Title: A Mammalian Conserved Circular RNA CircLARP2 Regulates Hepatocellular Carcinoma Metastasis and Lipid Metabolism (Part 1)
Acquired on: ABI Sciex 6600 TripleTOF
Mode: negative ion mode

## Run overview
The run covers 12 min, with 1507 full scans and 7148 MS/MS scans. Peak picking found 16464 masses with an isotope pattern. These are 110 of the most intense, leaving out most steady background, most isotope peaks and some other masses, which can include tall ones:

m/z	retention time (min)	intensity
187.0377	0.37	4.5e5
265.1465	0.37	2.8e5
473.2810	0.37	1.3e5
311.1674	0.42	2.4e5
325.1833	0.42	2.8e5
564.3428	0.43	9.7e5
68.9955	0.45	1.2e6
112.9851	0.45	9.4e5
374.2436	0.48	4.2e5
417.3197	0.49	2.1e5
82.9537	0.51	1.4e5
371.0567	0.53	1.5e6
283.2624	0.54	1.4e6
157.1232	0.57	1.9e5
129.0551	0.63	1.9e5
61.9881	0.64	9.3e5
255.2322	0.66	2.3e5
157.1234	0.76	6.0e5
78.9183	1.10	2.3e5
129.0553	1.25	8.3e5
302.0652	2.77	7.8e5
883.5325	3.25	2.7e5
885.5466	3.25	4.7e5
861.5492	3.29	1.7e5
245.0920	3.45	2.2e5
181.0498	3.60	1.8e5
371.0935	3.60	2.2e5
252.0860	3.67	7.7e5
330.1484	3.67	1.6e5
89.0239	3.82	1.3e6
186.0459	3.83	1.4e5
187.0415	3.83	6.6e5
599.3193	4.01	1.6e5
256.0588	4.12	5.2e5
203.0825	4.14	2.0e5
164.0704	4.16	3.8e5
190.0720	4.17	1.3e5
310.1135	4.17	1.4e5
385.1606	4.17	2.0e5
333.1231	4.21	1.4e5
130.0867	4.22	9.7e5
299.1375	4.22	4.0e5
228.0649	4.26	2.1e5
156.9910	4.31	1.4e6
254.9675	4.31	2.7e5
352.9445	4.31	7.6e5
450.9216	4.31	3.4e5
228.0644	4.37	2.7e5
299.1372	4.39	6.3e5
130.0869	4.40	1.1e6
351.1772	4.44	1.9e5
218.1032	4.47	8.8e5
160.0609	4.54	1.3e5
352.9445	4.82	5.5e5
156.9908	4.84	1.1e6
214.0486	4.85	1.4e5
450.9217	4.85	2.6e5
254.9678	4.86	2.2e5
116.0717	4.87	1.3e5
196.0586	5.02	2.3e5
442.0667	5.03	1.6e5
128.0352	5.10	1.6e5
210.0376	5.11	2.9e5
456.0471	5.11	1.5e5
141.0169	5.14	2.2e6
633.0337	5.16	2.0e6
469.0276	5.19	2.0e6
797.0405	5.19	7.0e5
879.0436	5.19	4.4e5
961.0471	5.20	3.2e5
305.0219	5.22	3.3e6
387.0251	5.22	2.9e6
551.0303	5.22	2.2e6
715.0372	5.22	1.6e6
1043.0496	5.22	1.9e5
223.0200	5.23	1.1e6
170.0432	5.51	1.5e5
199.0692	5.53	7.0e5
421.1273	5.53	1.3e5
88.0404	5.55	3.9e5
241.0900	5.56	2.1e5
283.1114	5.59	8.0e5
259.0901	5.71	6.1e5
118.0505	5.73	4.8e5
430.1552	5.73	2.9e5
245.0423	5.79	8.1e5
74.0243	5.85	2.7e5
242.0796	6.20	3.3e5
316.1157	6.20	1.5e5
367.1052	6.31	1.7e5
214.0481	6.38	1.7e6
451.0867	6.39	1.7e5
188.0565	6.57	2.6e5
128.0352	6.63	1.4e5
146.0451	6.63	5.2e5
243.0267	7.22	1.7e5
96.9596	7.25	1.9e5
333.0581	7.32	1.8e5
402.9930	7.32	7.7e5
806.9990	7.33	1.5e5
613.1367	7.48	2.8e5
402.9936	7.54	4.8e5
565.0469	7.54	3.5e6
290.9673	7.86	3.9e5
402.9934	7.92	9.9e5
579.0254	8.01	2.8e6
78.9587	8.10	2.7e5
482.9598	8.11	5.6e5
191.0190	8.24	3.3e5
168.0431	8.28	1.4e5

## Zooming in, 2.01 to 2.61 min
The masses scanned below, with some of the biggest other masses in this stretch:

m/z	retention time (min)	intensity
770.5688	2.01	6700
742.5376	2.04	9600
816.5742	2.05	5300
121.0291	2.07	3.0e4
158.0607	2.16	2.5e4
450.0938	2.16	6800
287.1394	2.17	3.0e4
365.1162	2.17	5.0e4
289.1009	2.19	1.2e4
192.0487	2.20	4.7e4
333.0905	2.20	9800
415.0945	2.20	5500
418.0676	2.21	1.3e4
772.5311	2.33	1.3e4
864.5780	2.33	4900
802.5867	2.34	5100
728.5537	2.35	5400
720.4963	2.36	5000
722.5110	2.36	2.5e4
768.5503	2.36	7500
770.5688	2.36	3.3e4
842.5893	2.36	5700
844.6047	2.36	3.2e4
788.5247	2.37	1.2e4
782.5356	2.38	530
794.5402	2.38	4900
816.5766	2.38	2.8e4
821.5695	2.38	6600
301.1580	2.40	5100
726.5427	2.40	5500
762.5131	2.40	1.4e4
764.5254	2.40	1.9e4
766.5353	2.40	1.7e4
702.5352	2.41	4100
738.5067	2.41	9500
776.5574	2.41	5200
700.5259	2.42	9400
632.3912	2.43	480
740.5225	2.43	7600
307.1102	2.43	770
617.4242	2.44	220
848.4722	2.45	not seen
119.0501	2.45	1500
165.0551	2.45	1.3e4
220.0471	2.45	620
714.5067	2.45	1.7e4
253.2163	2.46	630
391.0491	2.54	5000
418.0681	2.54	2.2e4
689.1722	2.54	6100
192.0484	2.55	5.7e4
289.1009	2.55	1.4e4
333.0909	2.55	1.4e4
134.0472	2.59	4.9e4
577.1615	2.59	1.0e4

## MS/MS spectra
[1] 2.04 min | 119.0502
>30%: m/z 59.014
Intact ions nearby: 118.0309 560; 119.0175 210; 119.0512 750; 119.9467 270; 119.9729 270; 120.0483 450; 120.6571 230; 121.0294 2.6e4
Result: Ion formula probably C8H7O-. A better scan would help confirm this. Much of the strong signal is not assigned to this ion.

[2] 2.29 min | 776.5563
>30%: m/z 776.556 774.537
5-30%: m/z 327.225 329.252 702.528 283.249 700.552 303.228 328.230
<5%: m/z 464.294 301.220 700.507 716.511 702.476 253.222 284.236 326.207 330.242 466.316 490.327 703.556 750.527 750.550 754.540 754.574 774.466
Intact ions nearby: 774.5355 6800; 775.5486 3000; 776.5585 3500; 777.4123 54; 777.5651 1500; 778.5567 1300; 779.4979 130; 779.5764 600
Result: Ion formula probably C45H79NO7P-. A better scan would help confirm this.

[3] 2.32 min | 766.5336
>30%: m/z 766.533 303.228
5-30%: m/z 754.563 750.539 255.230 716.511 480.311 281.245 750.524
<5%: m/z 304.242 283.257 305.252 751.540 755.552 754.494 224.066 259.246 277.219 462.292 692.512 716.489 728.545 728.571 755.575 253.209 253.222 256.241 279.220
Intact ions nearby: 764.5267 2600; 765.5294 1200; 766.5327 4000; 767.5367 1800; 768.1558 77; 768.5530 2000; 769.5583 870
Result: C43H77NO8P-; most likely C43H78NO8P as [M-H]-. No structure assigned. Estimated probability 0.75.
Fragment ions:
- m/z 259.246 C19H31-
- m/z 277.219 C18H29O2-
- m/z 281.245 C18H33O2-
- m/z 480.311 C23H47NO7P-
- m/z 766.533 precursor

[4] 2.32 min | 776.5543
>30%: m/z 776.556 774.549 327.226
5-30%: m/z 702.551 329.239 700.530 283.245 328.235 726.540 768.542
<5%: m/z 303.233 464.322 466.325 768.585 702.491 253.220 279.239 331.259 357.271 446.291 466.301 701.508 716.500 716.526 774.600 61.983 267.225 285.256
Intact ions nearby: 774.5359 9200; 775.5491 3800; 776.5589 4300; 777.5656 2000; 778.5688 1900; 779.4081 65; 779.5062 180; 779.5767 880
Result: Ion formula probably C45H79NO7P-. A better scan would help confirm this.

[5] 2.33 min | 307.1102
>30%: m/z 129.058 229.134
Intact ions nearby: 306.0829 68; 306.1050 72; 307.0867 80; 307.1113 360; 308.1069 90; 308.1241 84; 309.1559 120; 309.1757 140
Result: Tentatively benzylpenilloic acid, CC1(C)SC(CNC(=O)Cc2ccccc2)NC1C(=O)O (C15H20N2O3S, [M-H]-). A better scan would help confirm this. Estimated probability 0.59.
Chance of each structure for C15H20N2O3S [M-H]-:
- benzylpenilloic acid, CC1(C)SC(CNC(=O)Cc2ccccc2)NC1C(=O)O, p=0.59
- CC1(C)CNC(C(NC(=O)Cc2ccccc2)C(=O)O)S1, p=0.03
- none of these, p=0.38
Fragment ions:
- m/z 229.134 C14H17N2O- (CH2O2S lost)

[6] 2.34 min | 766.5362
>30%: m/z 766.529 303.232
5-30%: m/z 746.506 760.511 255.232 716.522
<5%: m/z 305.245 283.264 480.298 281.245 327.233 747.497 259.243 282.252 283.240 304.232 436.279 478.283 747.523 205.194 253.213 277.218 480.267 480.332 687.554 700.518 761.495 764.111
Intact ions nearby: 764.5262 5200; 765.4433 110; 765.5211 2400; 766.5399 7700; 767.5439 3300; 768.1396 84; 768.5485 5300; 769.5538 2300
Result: No formula scored well. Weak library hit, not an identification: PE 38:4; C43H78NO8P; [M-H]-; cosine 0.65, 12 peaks.

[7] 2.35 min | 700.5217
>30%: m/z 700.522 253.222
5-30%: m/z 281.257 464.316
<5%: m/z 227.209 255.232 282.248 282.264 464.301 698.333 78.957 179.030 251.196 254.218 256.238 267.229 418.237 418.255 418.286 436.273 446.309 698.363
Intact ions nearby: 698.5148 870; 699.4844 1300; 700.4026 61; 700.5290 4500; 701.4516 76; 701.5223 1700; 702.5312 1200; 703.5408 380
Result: Appears at about the same time as scan 4, which has this ion among its fragments, so it may be a piece formed before the scan. Going by this scan only: Ion formula probably C39H75NO7P-.

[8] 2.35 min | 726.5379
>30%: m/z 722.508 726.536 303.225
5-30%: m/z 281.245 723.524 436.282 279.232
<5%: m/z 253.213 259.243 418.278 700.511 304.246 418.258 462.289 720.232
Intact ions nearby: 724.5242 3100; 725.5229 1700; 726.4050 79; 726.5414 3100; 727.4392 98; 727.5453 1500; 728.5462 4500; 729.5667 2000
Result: Comes out with scan 4, which has this ion among its fragments, so it may be a piece formed before the scan. Going by this scan only: Composition C41H77NO7P-; not identified further. A better scan would help confirm this.

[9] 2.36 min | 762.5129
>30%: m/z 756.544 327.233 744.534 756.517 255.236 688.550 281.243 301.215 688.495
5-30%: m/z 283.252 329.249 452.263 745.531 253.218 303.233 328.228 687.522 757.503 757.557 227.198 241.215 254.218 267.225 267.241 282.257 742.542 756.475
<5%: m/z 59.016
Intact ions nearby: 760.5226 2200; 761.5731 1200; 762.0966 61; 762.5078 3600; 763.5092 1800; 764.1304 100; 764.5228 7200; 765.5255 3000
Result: Ion formula probably C43H73NO8P-. A better scan would help confirm this.

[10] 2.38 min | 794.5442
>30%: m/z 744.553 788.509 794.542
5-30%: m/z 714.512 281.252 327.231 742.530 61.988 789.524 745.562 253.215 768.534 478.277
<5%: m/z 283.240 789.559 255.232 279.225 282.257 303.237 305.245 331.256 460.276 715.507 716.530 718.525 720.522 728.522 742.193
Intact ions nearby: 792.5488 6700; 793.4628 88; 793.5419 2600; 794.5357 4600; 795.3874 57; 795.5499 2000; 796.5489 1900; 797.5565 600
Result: Ion formula probably C42H82ClNO8P-. Another ion of the same compound would help confirm this. Estimated probability 0.72.
Fragment ions:
- m/z 253.215 C16H29O2-
- m/z 283.240 C21H31-
- m/z 768.534 C40H80ClNO8P- (C2H2 lost)
- m/z 794.542 precursor

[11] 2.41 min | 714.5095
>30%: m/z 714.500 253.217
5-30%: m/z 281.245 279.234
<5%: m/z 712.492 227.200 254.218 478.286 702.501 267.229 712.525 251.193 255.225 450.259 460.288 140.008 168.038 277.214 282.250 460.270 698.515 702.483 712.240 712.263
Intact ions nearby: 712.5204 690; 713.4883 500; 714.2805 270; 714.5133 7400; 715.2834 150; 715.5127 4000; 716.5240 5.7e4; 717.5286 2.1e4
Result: [M-H]- of PE 16:1_18:1, C39H74NO8P (rule-based lipid annotation).
Fragment ions:
- m/z 227.200 C14H27O2-
- m/z 253.217 C16H29O2-
- m/z 279.234 C18H31O2-
- m/z 714.500 precursor

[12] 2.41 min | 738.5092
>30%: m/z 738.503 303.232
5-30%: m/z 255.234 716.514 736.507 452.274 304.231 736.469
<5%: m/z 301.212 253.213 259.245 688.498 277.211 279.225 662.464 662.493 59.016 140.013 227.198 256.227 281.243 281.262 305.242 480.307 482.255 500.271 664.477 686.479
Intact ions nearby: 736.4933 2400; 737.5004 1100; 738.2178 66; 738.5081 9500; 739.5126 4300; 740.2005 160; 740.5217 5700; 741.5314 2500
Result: Lipid: PE 16:0_20:4 (C41H74NO8P, [M-H]-).
Fragment ions:
- m/z 255.234 C16H31O2-
- m/z 259.245 C19H31-
- m/z 303.232 C20H31O2-
- m/z 452.274 C21H43NO7P-
- m/z 688.498 C37H71NO8P- (C4H2 lost)
- m/z 738.503 precursor

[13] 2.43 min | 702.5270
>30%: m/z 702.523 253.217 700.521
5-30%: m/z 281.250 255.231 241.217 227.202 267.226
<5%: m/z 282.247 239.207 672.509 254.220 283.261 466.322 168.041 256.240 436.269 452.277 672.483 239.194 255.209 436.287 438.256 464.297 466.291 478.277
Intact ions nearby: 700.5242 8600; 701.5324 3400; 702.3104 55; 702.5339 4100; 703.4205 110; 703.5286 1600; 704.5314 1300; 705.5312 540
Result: Tentatively the lipid PE O-34:2 (C39H76NO7P, [M-H]-). What was isolated is the M+2 isotope of that ion. Estimated probability 0.69.

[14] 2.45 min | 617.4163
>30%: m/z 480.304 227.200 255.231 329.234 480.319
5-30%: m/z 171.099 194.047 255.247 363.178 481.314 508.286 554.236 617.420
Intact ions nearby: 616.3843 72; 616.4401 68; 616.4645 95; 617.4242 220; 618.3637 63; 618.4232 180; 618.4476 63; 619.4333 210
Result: Ion formula probably C33H62O8P-. A better scan would help confirm this.

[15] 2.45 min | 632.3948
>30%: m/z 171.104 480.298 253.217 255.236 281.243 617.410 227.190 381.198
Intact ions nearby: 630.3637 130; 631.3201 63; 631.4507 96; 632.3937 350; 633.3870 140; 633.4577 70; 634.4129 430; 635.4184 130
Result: Ion formula probably C32H59NO9P-.
Fragment ions:
- m/z 171.104 C9H15O3-
- m/z 253.217 C16H29O2-

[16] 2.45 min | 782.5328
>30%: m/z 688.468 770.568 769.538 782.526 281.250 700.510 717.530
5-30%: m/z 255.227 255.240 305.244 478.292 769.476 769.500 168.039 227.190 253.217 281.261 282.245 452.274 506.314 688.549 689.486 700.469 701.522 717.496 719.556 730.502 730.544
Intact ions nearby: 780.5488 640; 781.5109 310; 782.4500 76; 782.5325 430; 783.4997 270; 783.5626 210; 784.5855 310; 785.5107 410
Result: Ion formula probably C43H77NO9P-.

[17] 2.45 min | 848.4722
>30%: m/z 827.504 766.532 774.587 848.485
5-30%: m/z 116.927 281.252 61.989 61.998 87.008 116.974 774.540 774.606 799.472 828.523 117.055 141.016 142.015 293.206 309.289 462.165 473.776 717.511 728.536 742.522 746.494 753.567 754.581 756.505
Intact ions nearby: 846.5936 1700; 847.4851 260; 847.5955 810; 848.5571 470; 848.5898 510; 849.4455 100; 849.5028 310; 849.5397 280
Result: Small ions: 117.055 C5H9O3-, 87.008 C3H3O3-. No formula scored well. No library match.

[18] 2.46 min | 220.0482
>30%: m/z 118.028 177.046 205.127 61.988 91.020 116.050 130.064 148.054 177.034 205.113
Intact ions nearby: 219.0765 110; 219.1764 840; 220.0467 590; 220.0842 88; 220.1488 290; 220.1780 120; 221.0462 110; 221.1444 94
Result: Ion formula probably C8H6N5O3-. A better scan would help confirm this. The spectrum may be mixed.

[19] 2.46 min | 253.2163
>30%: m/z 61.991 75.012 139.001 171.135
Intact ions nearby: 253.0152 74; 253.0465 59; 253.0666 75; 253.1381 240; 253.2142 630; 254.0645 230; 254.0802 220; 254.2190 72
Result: Composition C16H29O2-; not identified further. Possibly formed in the source. Much of the strong signal is not assigned to this ion.

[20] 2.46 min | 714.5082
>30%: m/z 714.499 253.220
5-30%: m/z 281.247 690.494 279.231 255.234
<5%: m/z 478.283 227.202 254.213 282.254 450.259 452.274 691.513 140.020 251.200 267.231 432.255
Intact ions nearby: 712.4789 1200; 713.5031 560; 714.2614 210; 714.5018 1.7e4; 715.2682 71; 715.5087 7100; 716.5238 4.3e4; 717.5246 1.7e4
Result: Composition C39H73NO8P-; not identified further. Estimated probability 1.00. Likely class: Glycerophospholipids.
Fragment ions:
- m/z 227.202 C14H27O2-
- m/z 253.220 C16H29O2-
- m/z 254.213 C15H28NO2-
- m/z 255.234 C16H31O2-
- m/z 279.231 C18H31O2-
- m/z 281.247 C18H33O2-
- m/z 450.259 C21H41NO7P-
- m/z 714.499 precursor

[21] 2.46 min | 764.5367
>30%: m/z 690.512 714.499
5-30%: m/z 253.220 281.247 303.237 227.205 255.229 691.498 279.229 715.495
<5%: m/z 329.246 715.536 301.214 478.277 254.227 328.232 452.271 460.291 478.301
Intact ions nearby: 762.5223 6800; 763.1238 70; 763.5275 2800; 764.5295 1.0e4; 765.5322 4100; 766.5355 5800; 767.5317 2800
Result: Ion formula probably C41H80ClNO7P-. Another ion of the same compound would help confirm this. Estimated probability 0.59.
Fragment ions:
- m/z 253.220 C16H29O2-
- m/z 281.247 C18H33O2-
- m/z 329.246 C22H33O2-
- m/z 714.499 C40H74ClNO5P-

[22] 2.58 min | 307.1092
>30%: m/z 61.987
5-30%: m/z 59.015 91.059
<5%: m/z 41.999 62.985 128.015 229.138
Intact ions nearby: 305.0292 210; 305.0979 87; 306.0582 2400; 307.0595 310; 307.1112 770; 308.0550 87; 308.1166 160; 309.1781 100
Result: Ion formula probably C15H19N2O3S-. A better scan would help confirm this. Estimated probability 0.86.
Fragment ions:
- m/z 59.015 C2H3O2-
- m/z 91.059 C4H11S-

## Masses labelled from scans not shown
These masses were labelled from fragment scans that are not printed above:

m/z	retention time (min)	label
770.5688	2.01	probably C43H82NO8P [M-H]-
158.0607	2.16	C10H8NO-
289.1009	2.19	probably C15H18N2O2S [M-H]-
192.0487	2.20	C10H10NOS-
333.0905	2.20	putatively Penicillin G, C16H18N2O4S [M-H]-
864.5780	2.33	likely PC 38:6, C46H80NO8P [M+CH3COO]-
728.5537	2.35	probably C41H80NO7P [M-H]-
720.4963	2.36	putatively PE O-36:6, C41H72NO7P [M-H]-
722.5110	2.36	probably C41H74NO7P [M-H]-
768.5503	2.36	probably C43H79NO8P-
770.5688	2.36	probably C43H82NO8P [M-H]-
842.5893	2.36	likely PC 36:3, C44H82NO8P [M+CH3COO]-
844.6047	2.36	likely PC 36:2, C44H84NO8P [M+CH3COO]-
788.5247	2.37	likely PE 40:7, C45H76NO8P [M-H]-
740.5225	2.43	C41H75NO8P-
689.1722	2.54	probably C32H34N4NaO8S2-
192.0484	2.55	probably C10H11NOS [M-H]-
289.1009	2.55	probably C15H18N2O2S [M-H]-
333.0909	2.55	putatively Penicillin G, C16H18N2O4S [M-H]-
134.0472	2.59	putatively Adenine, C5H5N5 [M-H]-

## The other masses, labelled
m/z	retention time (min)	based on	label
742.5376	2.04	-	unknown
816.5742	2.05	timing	probably [M+HCOO]- of the molecule that gives 770.5688 (C43H82NO8P)
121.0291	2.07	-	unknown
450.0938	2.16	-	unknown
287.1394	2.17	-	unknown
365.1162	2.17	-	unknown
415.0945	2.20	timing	probably [M-H+CH3COONa]- of the molecule that gives 333.0905 (putatively Penicillin G)
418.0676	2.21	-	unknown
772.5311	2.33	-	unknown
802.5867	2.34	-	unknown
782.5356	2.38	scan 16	tentatively C43H77NO9P-
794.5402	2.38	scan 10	tentatively C42H82ClNO8P-
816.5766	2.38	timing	probably [M+HCOO]- of the molecule that gives 770.5688 (C43H82NO8P)
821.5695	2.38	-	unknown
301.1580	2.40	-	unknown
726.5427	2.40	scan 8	probably C41H77NO7P-
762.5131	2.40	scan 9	tentatively C43H73NO8P-
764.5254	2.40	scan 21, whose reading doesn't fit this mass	unknown
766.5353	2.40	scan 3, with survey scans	probably an isotope peak of 764.5254, and not the ion that its scan alone suggests
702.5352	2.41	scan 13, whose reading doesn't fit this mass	unknown
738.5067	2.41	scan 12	PE 16:0_20:4, C41H74NO8P [M-H]-
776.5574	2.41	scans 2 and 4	tentatively C45H79NO7P-
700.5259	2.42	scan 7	tentatively C39H75NO7P-
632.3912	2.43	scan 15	tentatively C32H59NO9P-
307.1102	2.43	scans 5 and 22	tentatively benzylpenilloic acid, C15H20N2O3S [M-H]-
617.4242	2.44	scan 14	tentatively C33H62O8P-
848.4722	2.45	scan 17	unknown
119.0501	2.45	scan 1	tentatively C8H7O- (the spectrum may be mixed)
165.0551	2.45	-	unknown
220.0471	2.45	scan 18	tentatively C8H6N5O3- (the spectrum may be mixed)
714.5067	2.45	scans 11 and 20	PE 16:1_18:1, C39H74NO8P [M-H]-
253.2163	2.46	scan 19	probably C16H29O2- (the spectrum may be mixed)
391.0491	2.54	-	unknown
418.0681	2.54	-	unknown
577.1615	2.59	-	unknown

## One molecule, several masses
- At 2.01 min, 2 masses probably come from one molecule, C43H82NO8P: 770.5688 [M-H]- and 816.5742 [M+HCOO]-.
- At 2.20 min, 2 masses probably come from one molecule, putatively Penicillin G (C16H18N2O4S): 333.0905 [M-H]- and 415.0945 [M-H+CH3COONa]-.
- At 2.36 min, 2 masses probably come from one molecule, C43H82NO8P: 770.5688 [M-H]- and 816.5766 [M+HCOO]-.